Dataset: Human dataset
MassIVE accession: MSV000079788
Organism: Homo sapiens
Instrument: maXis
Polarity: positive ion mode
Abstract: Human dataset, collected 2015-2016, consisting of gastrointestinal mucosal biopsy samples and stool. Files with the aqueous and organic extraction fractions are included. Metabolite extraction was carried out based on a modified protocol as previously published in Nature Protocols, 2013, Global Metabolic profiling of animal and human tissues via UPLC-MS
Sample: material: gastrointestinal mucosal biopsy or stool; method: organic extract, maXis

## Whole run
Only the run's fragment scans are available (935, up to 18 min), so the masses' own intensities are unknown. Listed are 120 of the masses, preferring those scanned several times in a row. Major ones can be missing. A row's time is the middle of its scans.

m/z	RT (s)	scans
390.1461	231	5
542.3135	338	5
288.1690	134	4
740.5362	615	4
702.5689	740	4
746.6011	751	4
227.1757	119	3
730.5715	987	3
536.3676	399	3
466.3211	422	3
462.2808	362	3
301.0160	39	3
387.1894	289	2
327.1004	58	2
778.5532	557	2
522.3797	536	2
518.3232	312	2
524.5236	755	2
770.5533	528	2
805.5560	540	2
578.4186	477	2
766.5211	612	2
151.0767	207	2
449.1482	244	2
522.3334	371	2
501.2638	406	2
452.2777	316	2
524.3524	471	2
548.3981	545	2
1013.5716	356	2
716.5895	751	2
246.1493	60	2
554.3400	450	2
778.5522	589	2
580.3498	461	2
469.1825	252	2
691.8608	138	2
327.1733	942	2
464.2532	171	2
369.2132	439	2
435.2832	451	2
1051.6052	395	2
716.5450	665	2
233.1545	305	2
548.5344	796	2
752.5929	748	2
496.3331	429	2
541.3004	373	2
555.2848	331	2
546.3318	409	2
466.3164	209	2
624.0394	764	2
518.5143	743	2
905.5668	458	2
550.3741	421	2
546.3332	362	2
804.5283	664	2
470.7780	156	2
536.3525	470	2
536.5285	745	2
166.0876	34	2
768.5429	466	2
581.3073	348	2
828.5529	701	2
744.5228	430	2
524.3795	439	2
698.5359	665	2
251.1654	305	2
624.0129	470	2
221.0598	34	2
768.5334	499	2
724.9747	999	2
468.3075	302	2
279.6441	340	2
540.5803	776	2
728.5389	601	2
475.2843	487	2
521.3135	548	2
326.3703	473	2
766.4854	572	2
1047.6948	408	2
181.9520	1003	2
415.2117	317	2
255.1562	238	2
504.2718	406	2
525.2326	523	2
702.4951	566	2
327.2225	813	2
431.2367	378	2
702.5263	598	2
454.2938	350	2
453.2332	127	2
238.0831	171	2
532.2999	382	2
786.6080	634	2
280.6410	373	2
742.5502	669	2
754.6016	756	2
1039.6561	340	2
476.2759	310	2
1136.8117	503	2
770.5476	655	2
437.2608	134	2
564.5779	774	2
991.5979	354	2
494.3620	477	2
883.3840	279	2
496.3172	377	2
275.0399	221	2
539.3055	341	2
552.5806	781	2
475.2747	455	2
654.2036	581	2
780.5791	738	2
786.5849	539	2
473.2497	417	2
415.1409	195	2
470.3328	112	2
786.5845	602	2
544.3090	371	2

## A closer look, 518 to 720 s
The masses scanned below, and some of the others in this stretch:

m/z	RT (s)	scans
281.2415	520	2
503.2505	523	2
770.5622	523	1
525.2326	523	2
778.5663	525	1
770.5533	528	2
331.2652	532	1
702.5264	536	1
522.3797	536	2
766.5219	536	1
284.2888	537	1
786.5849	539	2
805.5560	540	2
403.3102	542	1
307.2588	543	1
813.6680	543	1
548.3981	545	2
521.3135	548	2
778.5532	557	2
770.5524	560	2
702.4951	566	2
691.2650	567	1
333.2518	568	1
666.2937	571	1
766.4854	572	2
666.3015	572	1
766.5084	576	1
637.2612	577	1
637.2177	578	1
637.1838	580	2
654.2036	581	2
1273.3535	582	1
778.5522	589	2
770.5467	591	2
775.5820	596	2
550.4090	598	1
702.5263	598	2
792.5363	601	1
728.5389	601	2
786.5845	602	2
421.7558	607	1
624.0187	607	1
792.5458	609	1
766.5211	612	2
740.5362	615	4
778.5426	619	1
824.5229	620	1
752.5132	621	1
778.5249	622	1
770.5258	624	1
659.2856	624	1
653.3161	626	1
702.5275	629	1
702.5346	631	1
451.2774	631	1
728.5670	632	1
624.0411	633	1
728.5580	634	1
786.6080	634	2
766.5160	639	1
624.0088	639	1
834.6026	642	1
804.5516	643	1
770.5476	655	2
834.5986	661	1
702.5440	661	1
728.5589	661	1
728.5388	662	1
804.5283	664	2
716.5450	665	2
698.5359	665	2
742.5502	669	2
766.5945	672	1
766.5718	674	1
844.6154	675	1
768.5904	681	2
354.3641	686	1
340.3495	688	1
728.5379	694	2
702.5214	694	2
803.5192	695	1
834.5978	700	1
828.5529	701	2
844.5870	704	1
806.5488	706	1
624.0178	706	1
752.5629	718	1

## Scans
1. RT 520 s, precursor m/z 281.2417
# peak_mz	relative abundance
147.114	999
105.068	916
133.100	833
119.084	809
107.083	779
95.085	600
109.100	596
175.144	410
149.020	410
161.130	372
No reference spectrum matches. No formula scored well.

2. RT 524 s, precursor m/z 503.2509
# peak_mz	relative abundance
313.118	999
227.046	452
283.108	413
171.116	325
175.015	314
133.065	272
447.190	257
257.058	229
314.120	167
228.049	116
Best ion formula, uncertain: C28H40O6P+. Estimated probability 0.52.
Fragment ions:
  m/z 133.065 C9H9O+
  m/z 171.116 C13H15+
  m/z 175.015 C6H8O4P+
  m/z 227.046 C10H12O4P+
  m/z 257.058 C11H14O5P+
  m/z 283.108 C14H20O4P+
  m/z 313.118 C15H22O5P+

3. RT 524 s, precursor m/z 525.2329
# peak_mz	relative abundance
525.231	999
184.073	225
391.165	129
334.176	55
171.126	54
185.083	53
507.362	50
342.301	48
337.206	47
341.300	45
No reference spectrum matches. No formula scored well.

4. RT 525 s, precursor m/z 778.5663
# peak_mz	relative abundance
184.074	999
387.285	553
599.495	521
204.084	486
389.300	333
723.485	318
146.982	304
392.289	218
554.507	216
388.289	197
Best ion formula, uncertain: C45H81NO7P+. A better scan would help confirm this. Estimated probability 0.78.
Fragment ions:
  m/z 184.074 C5H15NO4P+
  m/z 204.084 C15H10N+

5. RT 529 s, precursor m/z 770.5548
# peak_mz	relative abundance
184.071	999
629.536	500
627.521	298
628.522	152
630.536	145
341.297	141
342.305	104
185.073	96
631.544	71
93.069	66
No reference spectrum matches. No formula scored well. Precursor loses C2H8NO4P to 629.536.

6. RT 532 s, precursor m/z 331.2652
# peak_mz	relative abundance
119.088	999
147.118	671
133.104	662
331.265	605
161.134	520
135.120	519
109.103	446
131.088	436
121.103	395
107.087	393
Ion formula C22H35O2+; adduct and structure open. Estimated probability 1.00.
Fragment ions:
  m/z 107.087 C8H11+
  m/z 109.103 C8H13+
  m/z 119.088 C9H11+
  m/z 121.103 C9H13+
  m/z 131.088 C10H11+
  m/z 133.104 C10H13+
  m/z 147.118 C11H15+
  m/z 161.134 C12H17+
  m/z 331.265 precursor

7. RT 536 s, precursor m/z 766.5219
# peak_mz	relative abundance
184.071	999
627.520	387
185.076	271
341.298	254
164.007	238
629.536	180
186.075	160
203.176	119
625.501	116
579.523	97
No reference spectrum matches. No formula scored well. Precursor loses C2H8NO4P to 625.501.

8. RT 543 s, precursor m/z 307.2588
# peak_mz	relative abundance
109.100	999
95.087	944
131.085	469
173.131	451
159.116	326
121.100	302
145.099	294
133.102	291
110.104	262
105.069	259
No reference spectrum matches. Candidate ion formulas, none certain: C15H35N2O4+ 0.18. Low-mass fragments fit 95.087 C7H11+.

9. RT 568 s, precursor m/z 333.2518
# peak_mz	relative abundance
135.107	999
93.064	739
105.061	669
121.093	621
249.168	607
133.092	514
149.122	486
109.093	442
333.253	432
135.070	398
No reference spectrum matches. No formula scored well.

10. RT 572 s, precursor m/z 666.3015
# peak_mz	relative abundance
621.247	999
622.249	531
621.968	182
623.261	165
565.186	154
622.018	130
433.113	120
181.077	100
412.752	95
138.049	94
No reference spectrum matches. No formula scored well. Precursor loses C2H7N to 621.247.

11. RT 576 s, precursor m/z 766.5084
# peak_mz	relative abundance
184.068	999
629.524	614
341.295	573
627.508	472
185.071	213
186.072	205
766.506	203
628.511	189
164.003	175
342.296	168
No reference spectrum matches. No formula scored well.

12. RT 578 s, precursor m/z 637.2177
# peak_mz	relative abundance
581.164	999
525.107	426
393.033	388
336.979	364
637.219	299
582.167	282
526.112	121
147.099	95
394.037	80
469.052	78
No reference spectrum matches. No formula scored well.

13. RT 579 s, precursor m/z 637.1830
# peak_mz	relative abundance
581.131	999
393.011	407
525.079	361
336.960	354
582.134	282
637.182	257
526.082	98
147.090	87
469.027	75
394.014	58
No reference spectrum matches. Candidate ion formulas, none certain: C23H33N4O17+ 0.10.

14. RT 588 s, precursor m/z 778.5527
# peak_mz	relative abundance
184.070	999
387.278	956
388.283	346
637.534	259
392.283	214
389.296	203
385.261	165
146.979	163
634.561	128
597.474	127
Best ion formula, uncertain: C41H81NO10P+. A better scan would help confirm this. Estimated probability 0.67.
Fragment ions:
  m/z 385.261 C21H37O6+
  m/z 387.278 C21H39O6+
  m/z 392.283 C23H38NO4+

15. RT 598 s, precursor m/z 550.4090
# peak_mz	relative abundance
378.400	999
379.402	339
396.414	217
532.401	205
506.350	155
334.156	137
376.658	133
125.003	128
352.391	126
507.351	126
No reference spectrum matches. No formula scored well. Precursor loses H2O to 532.401.

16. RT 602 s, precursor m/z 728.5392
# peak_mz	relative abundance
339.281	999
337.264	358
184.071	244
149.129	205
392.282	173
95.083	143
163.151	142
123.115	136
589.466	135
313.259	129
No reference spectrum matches. No formula scored well.

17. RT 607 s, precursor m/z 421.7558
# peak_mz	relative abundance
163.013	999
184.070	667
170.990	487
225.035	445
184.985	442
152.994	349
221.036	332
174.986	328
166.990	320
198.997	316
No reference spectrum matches. No formula scored well.

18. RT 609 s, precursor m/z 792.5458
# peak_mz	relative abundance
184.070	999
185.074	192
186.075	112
Best ion formula, uncertain: C43H80NNaO8P+. This ion alone may not settle the call. Estimated probability 0.60.

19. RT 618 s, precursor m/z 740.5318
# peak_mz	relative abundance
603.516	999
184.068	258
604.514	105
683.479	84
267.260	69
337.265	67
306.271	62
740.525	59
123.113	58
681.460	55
Best ion formula, uncertain: C41H75NO8P+. A better scan would help confirm this. Estimated probability 0.64.
Fragment ions:
  m/z 681.460 C38H66O8P+ (loss of C3H9N)
  m/z 740.525 precursor

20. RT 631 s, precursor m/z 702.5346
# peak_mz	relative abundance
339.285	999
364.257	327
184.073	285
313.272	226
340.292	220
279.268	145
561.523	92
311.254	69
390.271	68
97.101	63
Best ion formula, uncertain: C39H77NO7P+. A better scan would help confirm this. Estimated probability 0.78.
Fragment ions:
  m/z 97.101 C7H13+
  m/z 184.073 C5H15NO4P+
  m/z 279.268 C19H35O+
  m/z 313.272 C19H37O3+

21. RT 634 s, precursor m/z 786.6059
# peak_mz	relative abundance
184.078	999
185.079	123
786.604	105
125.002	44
Ion formula C44H85NO8P+; adduct and structure open. Estimated probability 1.00. Likely class: Glycerophospholipids.
Fragment ions:
  m/z 125.002 C2H6O4P+
  m/z 184.078 C12H10NO+
  m/z 786.604 precursor

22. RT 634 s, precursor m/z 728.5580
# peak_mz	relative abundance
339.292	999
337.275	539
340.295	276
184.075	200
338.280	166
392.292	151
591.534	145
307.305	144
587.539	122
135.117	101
Ion formula C41H79NO7P+; adduct and structure open. Estimated probability 0.98.
Fragment ions:
  m/z 135.117 C10H15+
  m/z 307.305 C21H39O+
  m/z 337.275 C21H37O3+
  m/z 339.292 C21H39O3+
  m/z 392.292 C20H43NO4P+
  m/z 587.539 C39H71O3+

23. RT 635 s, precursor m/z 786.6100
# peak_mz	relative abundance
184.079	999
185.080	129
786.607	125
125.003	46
Best ion formula, uncertain: C44H85NO8P+. A better scan would help confirm this. Estimated probability 0.73.
Fragment ions:
  m/z 184.079 C12H10NO+
  m/z 786.607 precursor

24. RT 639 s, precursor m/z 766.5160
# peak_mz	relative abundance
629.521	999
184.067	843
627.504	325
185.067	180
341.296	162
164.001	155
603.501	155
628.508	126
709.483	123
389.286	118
Likely the lipid PE O-36:3 (C41H78NO7P, [M+K]+). This ion alone may not settle the call. Estimated probability 0.78.

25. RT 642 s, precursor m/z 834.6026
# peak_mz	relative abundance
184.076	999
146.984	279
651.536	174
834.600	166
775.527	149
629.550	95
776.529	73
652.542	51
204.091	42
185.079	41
Likely the lipid PC 40:6 (C48H84NO8P, [M+H]+). A better scan would help confirm this. Estimated probability 0.86.
Fragment ions:
  m/z 146.984 C4H4O4P+
  m/z 775.527 C45H76O8P+ (loss of C3H9N)
  m/z 834.600 precursor

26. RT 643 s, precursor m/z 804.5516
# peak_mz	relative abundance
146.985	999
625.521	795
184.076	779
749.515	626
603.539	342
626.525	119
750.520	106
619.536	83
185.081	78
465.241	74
Tentatively the lipid PC 36:4 (C44H80NO8P, [M+Na]+). Estimated probability 0.51.
Fragment ions:
  m/z 146.985 C4H4O4P+

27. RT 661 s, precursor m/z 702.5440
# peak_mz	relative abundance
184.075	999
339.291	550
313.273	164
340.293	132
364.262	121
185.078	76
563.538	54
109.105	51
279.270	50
Ion formula C39H77NO7P+; adduct and structure open. Estimated probability 1.00. Likely class: Glycerophospholipids.
Fragment ions:
  m/z 279.270 C19H35O+
  m/z 313.273 C19H37O3+
  m/z 339.291 C21H39O3+

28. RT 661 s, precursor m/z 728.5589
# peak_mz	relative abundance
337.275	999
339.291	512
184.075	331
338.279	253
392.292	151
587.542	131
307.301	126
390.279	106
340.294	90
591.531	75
Ion formula C41H79NO7P+; adduct and structure open. Estimated probability 1.00. Likely class: Glycerophospholipids.
Fragment ions:
  m/z 307.301 C21H39O+
  m/z 337.275 C21H37O3+
  m/z 339.291 C21H39O3+
  m/z 392.292 C20H43NO4P+
  m/z 587.542 C39H71O3+

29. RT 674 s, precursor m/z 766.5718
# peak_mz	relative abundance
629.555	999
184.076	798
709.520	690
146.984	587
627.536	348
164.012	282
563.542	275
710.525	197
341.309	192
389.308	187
Best ion formula, uncertain: C44H81NO7P+. Estimated probability 0.58.
Fragment ions:
  m/z 146.984 C4H4O4P+
  m/z 341.309 C21H41O3+
  m/z 389.308 C25H41O3+
  m/z 563.542 C37H71O3+
  m/z 629.555 C41H73O4+
  m/z 709.520 C41H74O7P+ (loss of C3H7N)

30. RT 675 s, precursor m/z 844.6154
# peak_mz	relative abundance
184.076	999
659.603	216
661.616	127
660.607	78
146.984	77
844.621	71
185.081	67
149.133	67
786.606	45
Tentatively the lipid PS 40:2 (C46H86NO10P, [M+H]+). A better scan would help confirm this. Estimated probability 0.55.
Fragment ions:
  m/z 146.984 C4H4O4P+
  m/z 149.133 C11H17+
  m/z 184.076 C12H10NO+
  m/z 659.603 C43H79O4+

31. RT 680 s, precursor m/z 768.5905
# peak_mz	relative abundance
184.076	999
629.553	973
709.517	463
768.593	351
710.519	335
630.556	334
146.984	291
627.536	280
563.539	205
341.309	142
Tentatively the lipid PC O-36:4 (C44H82NO7P, [M+H]+). A better scan would help confirm this. Estimated probability 0.66.
Fragment ions:
  m/z 146.984 C4H4O4P+
  m/z 341.309 C21H41O3+
  m/z 629.553 C41H73O4+
  m/z 709.517 C41H74O7P+ (loss of C3H9N)
  m/z 710.519 C40H73NO7P+ (loss of C4H10)
  m/z 768.593 precursor

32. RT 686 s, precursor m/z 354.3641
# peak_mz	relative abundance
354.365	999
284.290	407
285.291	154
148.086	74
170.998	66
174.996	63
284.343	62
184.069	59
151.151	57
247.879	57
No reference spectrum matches. No formula scored well.

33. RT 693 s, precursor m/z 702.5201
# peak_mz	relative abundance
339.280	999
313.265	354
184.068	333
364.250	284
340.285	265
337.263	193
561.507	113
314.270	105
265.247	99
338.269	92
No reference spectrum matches. No formula scored well. Precursor loses C2H8NO4P to 561.507.

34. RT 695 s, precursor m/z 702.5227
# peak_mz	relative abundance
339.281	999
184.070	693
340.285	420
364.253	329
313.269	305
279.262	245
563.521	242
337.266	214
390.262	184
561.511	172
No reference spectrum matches. No formula scored well. Precursor loses C2H8NO4P to 561.511.

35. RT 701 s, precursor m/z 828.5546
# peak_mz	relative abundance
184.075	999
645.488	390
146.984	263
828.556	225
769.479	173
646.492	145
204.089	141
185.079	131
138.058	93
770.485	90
Likely formula C48H78NO8P ([M+H]+, ion C48H79NO8P+). Estimated probability 0.87.
Fragment ions:
  m/z 146.984 C4H4O4P+
  m/z 204.089 C8H14NO5+
  m/z 769.479 C45H70O8P+ (loss of C3H9N)
  m/z 770.485 C44H69NO8P+ (loss of C4H10)
  m/z 828.556 precursor

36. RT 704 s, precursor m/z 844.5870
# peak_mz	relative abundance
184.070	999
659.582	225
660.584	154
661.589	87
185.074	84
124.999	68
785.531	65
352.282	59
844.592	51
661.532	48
Best ion formula, uncertain: C49H83NO8P+.

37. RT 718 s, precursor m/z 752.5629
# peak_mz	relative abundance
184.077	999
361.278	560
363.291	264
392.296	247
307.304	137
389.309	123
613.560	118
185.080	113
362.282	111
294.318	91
Ion formula C43H79NO7P+; adduct and structure open. Estimated probability 0.99. Likely class: Glycerophospholipids.
Fragment ions:
  m/z 184.077 C12H10NO+
  m/z 294.318 C20H40N+
  m/z 307.304 C21H39O+
  m/z 361.278 C23H37O3+
  m/z 363.291 C23H39O3+
  m/z 389.309 C25H41O3+
  m/z 613.560 C41H73O3+

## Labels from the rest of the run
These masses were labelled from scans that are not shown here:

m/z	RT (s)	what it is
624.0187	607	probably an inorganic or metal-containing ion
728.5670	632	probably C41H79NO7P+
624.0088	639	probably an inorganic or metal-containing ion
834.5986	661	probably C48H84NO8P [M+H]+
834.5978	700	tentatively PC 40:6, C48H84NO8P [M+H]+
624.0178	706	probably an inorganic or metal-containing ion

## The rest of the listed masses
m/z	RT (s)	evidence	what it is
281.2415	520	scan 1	not assigned
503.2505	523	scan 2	tentatively C28H40O6P+
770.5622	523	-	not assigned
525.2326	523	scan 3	not assigned
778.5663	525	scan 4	tentatively C45H81NO7P+
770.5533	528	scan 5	not assigned
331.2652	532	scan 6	C22H35O2+
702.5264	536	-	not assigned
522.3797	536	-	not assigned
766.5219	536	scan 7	not assigned
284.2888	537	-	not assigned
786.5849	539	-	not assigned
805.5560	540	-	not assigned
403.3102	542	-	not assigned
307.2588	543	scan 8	not assigned
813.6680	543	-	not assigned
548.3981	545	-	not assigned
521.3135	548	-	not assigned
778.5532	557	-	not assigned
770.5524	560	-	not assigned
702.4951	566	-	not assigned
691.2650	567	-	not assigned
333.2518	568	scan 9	not assigned
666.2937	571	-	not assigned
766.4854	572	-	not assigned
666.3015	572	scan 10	not assigned
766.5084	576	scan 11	not assigned
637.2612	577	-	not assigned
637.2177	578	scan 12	not assigned
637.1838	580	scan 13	not assigned
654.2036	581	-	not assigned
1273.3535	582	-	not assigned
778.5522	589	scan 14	tentatively C41H81NO10P+
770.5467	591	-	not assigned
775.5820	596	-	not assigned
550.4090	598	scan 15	not assigned
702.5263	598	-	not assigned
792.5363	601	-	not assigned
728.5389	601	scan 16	not assigned
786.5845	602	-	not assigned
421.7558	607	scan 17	not assigned
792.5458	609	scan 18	tentatively C43H80NNaO8P+
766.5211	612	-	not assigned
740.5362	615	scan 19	tentatively C41H75NO8P+
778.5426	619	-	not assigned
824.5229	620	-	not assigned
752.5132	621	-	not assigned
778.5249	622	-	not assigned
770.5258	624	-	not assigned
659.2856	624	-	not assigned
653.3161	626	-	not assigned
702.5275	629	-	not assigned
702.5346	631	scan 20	tentatively C39H77NO7P+
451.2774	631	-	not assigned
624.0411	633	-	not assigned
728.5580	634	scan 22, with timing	probably [M+H]+ of the molecule that gives 766.5160 (likely PE O-36:3)
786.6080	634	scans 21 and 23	C44H85NO8P+
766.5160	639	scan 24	likely PE O-36:3, C41H78NO7P [M+K]+
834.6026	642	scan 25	likely PC 40:6, C48H84NO8P [M+H]+
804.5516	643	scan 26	tentatively PC 36:4, C44H80NO8P [M+Na]+
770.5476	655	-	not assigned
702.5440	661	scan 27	C39H77NO7P+
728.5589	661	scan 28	C41H79NO7P+
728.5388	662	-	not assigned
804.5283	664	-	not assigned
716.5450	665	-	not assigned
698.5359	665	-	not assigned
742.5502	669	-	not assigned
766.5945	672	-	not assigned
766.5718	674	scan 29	tentatively C44H81NO7P+
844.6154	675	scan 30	tentatively PS 40:2, C46H86NO10P [M+H]+
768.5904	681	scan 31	tentatively PC O-36:4, C44H82NO7P [M+H]+
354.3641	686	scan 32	not assigned
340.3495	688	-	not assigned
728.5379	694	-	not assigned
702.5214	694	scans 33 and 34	not assigned
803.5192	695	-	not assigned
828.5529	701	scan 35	probably C48H78NO8P [M+H]+
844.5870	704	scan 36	tentatively C49H83NO8P+
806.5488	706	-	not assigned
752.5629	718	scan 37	C43H79NO7P+

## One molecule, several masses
- At 639 s, 2 masses probably come from one molecule, likely PE O-36:3 (C41H78NO7P): 766.5160 [M+K]+ and 728.5580 [M+H]+.